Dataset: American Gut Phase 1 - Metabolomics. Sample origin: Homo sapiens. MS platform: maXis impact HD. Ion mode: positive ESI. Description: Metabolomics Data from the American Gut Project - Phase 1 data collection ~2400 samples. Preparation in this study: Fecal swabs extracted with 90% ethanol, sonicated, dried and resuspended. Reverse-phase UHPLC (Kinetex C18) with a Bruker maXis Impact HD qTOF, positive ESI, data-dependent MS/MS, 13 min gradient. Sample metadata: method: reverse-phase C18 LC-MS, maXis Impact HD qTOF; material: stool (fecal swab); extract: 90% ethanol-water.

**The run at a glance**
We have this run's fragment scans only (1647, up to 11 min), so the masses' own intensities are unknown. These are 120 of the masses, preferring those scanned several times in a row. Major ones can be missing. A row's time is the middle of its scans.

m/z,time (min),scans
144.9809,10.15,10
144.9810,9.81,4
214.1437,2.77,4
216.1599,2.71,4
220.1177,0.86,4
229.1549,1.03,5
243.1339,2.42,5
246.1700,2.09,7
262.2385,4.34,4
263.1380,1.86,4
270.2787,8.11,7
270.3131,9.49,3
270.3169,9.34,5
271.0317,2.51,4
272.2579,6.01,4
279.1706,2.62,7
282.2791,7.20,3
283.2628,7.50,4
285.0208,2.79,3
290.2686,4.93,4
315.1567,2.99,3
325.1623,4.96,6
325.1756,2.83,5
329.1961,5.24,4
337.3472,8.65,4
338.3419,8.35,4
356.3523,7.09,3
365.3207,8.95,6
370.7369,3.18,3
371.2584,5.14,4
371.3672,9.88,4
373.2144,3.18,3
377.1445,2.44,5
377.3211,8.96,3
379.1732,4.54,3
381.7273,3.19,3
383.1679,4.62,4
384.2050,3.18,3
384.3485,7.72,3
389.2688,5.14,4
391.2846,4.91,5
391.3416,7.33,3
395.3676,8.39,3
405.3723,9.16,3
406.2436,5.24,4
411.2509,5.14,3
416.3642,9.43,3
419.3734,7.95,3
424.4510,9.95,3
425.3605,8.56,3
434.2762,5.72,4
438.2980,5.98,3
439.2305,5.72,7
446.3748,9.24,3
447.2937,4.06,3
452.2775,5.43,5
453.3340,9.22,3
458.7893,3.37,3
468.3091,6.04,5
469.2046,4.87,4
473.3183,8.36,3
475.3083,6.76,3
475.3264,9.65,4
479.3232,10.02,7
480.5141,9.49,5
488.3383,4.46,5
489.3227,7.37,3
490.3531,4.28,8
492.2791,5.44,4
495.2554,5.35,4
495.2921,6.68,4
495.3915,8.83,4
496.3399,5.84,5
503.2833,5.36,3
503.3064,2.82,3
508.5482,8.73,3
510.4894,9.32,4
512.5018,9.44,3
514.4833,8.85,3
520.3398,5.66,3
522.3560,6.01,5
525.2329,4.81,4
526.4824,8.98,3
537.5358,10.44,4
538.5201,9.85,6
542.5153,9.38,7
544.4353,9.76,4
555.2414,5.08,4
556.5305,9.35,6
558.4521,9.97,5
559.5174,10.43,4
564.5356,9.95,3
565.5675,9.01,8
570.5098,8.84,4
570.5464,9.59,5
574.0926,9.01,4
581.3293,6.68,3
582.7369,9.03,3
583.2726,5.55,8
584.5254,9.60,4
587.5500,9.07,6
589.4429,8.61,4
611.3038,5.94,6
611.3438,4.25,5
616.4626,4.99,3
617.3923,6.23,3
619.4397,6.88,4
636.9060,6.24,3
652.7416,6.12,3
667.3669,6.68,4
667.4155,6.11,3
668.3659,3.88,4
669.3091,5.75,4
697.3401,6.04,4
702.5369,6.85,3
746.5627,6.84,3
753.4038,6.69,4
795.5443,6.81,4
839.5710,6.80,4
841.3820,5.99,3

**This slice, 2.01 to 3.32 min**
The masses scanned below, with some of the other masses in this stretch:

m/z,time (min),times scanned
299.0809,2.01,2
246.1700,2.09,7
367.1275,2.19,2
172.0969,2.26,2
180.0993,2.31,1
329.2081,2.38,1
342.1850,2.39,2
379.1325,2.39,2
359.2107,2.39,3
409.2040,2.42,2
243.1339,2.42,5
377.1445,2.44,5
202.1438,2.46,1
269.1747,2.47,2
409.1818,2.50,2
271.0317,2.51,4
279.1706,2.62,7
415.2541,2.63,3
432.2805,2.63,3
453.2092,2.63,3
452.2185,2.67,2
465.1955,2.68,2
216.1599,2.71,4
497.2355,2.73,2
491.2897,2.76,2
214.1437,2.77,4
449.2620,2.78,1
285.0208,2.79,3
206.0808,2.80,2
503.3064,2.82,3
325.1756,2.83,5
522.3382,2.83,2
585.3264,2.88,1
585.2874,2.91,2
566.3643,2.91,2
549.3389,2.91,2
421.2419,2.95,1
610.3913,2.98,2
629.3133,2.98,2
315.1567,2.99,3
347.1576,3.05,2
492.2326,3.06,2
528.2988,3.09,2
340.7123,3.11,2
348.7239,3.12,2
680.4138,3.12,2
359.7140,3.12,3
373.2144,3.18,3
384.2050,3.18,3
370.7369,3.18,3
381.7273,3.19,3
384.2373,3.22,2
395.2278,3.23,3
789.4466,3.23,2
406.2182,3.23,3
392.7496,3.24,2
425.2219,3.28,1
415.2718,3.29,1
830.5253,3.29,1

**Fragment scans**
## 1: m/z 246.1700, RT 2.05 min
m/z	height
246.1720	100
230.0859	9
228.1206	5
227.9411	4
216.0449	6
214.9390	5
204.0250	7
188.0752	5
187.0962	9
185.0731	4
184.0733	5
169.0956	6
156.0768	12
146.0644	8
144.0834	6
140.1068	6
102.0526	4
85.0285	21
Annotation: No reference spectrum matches. No confident formula. Precursor loses C3H9N to 187.0962. Fragments with one fitting formula: 140.1068 C8H14NO+, 85.0285 C4H5O2+.

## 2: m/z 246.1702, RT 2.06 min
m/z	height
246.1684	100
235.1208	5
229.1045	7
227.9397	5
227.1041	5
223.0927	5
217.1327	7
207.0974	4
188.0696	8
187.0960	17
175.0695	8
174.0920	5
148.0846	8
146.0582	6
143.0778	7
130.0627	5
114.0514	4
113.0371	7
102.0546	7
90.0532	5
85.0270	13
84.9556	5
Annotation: Tentative composition C12H24NO4+.

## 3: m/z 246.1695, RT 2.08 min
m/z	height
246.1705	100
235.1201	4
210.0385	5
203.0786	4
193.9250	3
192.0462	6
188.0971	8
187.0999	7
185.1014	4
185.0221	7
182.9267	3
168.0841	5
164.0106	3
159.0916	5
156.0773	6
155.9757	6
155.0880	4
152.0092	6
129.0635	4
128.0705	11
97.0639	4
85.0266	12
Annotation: Ion formula C12H24NO4+; adduct and structure open. A better scan would help confirm this.

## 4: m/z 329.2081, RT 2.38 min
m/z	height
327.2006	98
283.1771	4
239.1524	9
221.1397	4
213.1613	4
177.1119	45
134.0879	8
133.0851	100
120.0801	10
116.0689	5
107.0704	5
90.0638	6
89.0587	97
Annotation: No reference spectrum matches. No confident formula. Fragments with one fitting formula: 133.0851 C6H13O3+, 120.0801 C8H10N+. Possible markers: 133.0851 (polyethylene glycol unit).

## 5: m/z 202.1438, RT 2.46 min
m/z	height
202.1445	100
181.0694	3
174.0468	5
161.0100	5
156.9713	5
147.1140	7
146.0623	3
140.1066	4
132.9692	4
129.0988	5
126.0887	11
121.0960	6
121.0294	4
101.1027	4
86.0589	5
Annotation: Tentative composition C10H20NO3+.

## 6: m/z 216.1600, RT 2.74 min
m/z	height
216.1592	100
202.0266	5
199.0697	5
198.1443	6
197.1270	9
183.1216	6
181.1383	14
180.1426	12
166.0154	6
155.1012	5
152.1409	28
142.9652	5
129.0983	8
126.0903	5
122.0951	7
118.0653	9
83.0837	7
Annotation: Ion formula C11H22NO3+; adduct and structure open. A better scan would help confirm this.

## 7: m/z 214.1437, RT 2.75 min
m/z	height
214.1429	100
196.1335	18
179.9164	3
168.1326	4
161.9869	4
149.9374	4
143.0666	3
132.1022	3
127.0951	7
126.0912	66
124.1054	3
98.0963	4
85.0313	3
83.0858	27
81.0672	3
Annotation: Ion formula C11H20NO3+; adduct and structure open. A better scan would help confirm this. Estimated probability 0.98.
Peak formulas, by exact mass: 83.0858 C6H11+; 98.0963 C6H12N+; 126.0912 C7H12NO+ loss of C4H8O2; 132.1022 C6H14NO2+ loss of C5H6O; 214.1429 C11H20NO3+ precursor

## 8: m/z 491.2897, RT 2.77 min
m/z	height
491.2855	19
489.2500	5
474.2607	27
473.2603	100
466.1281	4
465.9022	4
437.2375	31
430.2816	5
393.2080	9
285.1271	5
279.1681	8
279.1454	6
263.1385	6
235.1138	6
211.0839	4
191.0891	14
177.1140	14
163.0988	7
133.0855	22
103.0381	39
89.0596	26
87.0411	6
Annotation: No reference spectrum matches. No confident formula. Fragments with one fitting formula: 133.0855 C6H13O3+, 103.0381 C4H7O3+, 89.0596 C4H9O2+. Possible markers: 133.0855 (polyethylene glycol unit), 89.0596 (polyethylene glycol unit).

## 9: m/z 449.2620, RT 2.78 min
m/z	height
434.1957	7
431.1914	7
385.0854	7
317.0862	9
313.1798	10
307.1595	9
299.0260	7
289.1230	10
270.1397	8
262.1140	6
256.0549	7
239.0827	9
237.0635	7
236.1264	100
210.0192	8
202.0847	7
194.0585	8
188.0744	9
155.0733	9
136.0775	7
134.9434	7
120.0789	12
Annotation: Tentative composition C22H38N2NaO6+. This ion alone may not settle the call. Estimated probability 0.87.
Peak formulas, by exact mass: 194.0585 C13H8NO+; 202.0847 C12H12NO2+; 236.1264 C13H18NO3+

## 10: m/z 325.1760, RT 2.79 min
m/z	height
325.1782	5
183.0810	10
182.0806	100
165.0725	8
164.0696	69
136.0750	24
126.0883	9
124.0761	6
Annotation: Ion C16H25N2O5+, likely [M+H]+ of C16H24N2O5; structure open. A better scan would help confirm this. Estimated probability 0.76.
Peak formulas, by exact mass: 124.0761 C7H10NO+; 136.0750 C8H10NO+; 164.0696 C9H10NO2+; 182.0806 C9H12NO3+; 325.1782 C16H25N2O5+ precursor

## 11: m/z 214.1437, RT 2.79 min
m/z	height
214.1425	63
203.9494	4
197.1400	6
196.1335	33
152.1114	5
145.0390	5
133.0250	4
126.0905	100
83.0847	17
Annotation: Ion C11H20NO3+, likely [M+H]+ of C11H19NO3; structure open. A better scan would help confirm this. Estimated probability 0.91.
Peak formulas, by exact mass: 83.0847 C6H11+; 126.0905 C7H12NO+ loss of C4H8O2; 214.1425 C11H20NO3+ precursor

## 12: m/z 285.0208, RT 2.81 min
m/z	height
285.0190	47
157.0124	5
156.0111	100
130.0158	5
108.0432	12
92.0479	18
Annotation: [M+H]+ of C10H9ClN4O2S; a weak lead is Sulfaclozine, Nc1ccc(S(=O)(=O)Nc2cncc(Cl)n2)cc1 or something close to it. A better scan would help confirm this. Estimated probability 0.60.
Peak formulas, by exact mass: 108.0432 C6H6NO+; 130.0158 C4H5ClN3+; 156.0111 C6H6NO2S+; 285.0190 C10H10ClN4O2S+ precursor

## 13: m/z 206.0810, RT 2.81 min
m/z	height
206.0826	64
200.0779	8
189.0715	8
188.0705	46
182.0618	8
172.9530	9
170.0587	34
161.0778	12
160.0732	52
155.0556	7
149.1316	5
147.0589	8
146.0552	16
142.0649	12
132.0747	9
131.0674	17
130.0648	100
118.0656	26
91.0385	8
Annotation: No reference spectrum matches. No confident formula. Precursor loses H2O to 188.0705, 2 H2O to 170.0587, CH2O2 + H2O to 142.0649. Fragments with one fitting formula: 142.0649 C10H8N+, 130.0648 C9H8N+. Possible markers: 130.0648 (indole methylene).

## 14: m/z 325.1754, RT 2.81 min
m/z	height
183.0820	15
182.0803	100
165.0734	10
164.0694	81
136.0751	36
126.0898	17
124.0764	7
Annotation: Ion C16H25N2O5+, likely [M+H]+ of C16H24N2O5; structure open. A better scan would help confirm this. Estimated probability 0.75.
Peak formulas, by exact mass: 136.0751 C8H10NO+; 164.0694 C9H10NO2+; 182.0803 C9H12NO3+

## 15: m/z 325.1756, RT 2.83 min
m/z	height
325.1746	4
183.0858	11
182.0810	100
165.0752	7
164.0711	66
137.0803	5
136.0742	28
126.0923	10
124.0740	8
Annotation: Ion C16H25N2O5+, likely [M+H]+ of C16H24N2O5; structure open. A better scan would help confirm this. Estimated probability 0.76.
Peak formulas, by exact mass: 136.0742 C8H10NO+; 182.0810 C9H12NO3+; 325.1746 C16H25N2O5+ precursor

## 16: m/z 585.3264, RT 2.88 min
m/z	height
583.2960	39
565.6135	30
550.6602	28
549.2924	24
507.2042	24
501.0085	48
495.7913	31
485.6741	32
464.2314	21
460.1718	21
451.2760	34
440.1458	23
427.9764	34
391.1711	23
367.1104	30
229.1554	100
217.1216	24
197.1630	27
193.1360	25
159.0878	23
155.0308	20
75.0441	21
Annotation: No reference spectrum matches. No confident formula. Fragments with one fitting formula: 75.0441 C3H7O2+.

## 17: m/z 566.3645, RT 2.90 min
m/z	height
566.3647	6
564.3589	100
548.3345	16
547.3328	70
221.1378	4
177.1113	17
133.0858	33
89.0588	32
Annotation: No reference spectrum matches. No confident formula. Fragments with one fitting formula: 133.0858 C6H13O3+, 89.0588 C4H9O2+. Possible markers: 133.0858 (polyethylene glycol unit), 89.0588 (polyethylene glycol unit).

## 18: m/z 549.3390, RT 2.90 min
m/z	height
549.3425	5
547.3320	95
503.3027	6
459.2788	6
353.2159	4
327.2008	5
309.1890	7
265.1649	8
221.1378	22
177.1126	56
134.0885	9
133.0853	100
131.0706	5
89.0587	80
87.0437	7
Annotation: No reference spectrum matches. No confident formula. Fragments with one fitting formula: 133.0853 C6H13O3+, 87.0437 C4H7O2+. Possible markers: 133.0853 (polyethylene glycol unit).

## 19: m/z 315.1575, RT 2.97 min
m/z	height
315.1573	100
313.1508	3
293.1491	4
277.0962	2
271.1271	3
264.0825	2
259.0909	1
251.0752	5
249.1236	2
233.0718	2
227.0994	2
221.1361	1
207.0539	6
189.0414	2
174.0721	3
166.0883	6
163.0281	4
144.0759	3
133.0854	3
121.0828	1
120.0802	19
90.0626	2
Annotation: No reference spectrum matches. No confident formula. Fragments with one fitting formula: 144.0759 C5H10N3O2+, 133.0854 C6H13O3+, 120.0802 C8H10N+. Possible markers: 120.0802 (phenylalanine immonium).

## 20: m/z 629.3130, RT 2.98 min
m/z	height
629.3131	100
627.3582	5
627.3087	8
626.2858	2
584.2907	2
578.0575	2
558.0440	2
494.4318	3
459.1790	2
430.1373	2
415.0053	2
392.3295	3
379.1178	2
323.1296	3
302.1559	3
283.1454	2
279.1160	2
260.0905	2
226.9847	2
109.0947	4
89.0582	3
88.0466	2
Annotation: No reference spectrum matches. No confident formula. Precursor loses CH3NO to 584.2907.

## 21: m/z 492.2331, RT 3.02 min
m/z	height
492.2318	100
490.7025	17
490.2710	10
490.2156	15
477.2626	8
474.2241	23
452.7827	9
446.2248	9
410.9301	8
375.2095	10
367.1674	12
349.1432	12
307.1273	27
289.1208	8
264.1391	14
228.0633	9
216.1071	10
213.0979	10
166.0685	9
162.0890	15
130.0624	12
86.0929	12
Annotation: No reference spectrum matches. No confident formula. Precursor loses CH2O2 to 446.2248.

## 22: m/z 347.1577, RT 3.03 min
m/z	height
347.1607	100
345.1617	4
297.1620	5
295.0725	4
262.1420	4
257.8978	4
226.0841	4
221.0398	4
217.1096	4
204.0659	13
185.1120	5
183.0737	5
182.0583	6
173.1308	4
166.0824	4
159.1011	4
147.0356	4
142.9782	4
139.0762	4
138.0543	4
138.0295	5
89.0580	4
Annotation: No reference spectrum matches. No confident formula. Fragments with one fitting formula: 159.1011 C8H15O3+, 138.0543 C7H8NO2+, 138.0295 C5H4N3O2+.

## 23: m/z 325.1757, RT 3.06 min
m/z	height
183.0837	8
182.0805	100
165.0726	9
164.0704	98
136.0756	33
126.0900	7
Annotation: Tentative composition C16H25N2O5+. This ion alone may not settle the call. Estimated probability 0.81.
Peak formulas, by exact mass: 126.0900 C7H12NO+; 136.0756 C8H10NO+; 164.0704 C9H10NO2+; 182.0805 C9H12NO3+

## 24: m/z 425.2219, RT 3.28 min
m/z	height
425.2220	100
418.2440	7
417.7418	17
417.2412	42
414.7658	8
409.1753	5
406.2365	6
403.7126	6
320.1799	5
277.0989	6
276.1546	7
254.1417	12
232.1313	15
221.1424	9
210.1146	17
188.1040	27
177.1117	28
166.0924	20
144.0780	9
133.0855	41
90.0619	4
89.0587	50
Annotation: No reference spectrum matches. No confident formula. Fragments with one fitting formula: 133.0855 C6H13O3+. Possible markers: 133.0855 (polyethylene glycol unit).

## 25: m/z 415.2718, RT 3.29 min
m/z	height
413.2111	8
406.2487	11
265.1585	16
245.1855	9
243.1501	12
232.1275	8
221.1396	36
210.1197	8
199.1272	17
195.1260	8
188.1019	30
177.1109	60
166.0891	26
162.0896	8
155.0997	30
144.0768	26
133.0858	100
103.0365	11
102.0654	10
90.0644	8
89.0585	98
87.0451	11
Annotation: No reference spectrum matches. No confident formula. Fragments with one fitting formula: 133.0858 C6H13O3+, 102.0654 C3H8N3O+. Possible markers: 133.0858 (polyethylene glycol unit).

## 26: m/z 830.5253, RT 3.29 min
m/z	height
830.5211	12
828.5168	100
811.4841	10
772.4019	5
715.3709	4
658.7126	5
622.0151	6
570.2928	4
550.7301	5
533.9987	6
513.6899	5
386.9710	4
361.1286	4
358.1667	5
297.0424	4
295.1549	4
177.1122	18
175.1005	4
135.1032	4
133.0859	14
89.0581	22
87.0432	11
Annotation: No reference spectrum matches. No confident formula. Fragments with one fitting formula: 133.0859 C6H13O3+, 87.0432 C4H7O2+.

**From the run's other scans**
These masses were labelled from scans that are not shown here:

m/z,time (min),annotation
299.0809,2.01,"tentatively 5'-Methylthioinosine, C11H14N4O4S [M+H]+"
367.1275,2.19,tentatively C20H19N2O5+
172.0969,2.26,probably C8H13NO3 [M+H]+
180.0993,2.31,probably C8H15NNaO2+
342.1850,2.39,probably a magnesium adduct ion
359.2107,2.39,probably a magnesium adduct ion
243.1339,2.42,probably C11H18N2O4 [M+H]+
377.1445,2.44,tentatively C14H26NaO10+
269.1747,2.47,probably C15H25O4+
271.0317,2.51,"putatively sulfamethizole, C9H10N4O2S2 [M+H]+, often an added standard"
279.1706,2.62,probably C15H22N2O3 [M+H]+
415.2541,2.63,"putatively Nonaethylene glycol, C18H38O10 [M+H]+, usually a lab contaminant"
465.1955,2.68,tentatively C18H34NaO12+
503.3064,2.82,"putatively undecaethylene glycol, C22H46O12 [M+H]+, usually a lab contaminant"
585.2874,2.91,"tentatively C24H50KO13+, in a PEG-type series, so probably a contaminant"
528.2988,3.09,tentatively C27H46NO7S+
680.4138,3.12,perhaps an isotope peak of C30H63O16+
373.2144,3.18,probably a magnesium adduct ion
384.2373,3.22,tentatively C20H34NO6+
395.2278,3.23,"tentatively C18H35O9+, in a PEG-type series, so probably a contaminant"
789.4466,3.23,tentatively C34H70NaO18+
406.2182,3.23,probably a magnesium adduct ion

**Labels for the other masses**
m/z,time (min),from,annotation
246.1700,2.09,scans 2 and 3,tentatively C12H24NO4+
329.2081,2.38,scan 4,no label
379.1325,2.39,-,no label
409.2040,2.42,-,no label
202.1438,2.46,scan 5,tentatively C10H20NO3+
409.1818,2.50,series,"probably an ethoxylated polymer, in a series 44.026 Da apart in neutral mass"
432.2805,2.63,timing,"probably [M+NH4]+ of the molecule that gives 415.2541 (putatively Nonaethylene glycol), usually a lab contaminant"
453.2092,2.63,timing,"probably [M+K]+ of the molecule that gives 415.2541 (putatively Nonaethylene glycol), usually a lab contaminant"
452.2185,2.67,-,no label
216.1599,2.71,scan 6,probably C11H22NO3+
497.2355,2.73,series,"probably an ethoxylated polymer, in a series 44.026 Da apart in neutral mass"
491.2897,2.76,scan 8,no label
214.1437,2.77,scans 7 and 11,probably C11H19NO3 [M+H]+
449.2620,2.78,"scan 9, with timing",probably [2M+Na]+ of the molecule that gives 214.1437 (C11H19NO3)
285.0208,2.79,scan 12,"tentatively Sulfaclozine or an isomer, C10H9ClN4O2S [M+H]+, often an added standard"
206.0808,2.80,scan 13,no label
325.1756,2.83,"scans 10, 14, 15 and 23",probably C16H24N2O5 [M+H]+
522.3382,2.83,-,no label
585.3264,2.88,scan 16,no label
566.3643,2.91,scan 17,no label
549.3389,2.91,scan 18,no label
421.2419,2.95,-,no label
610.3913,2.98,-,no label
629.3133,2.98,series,"probably an ethoxylated polymer, in a series 44.026 Da apart in neutral mass"
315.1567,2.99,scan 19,no label
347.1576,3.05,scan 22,no label
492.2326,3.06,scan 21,no label
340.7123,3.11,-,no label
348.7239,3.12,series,"probably an ethoxylated polymer, in a series 44.026 Da apart in neutral mass"
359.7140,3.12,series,"probably an ethoxylated polymer, in a series 44.026 Da apart in neutral mass"
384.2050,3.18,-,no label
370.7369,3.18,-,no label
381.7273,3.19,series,"probably an ethoxylated polymer, in a series 44.026 Da apart in neutral mass"
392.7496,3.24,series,"probably an ethoxylated polymer, in a series 44.026 Da apart in neutral mass"
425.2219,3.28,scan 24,no label
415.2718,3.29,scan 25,no label
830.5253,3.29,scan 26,no label

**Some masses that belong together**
- At 2.63 min, 3 masses probably come from one molecule, putatively Nonaethylene glycol (C18H38O10), usually a lab contaminant: 415.2541 [M+H]+, 432.2805 [M+NH4]+ and 453.2092 [M+K]+.
- At 2.77 min, 2 masses probably come from one molecule, C11H19NO3: 214.1437 [M+H]+ and 449.2620 [2M+Na]+.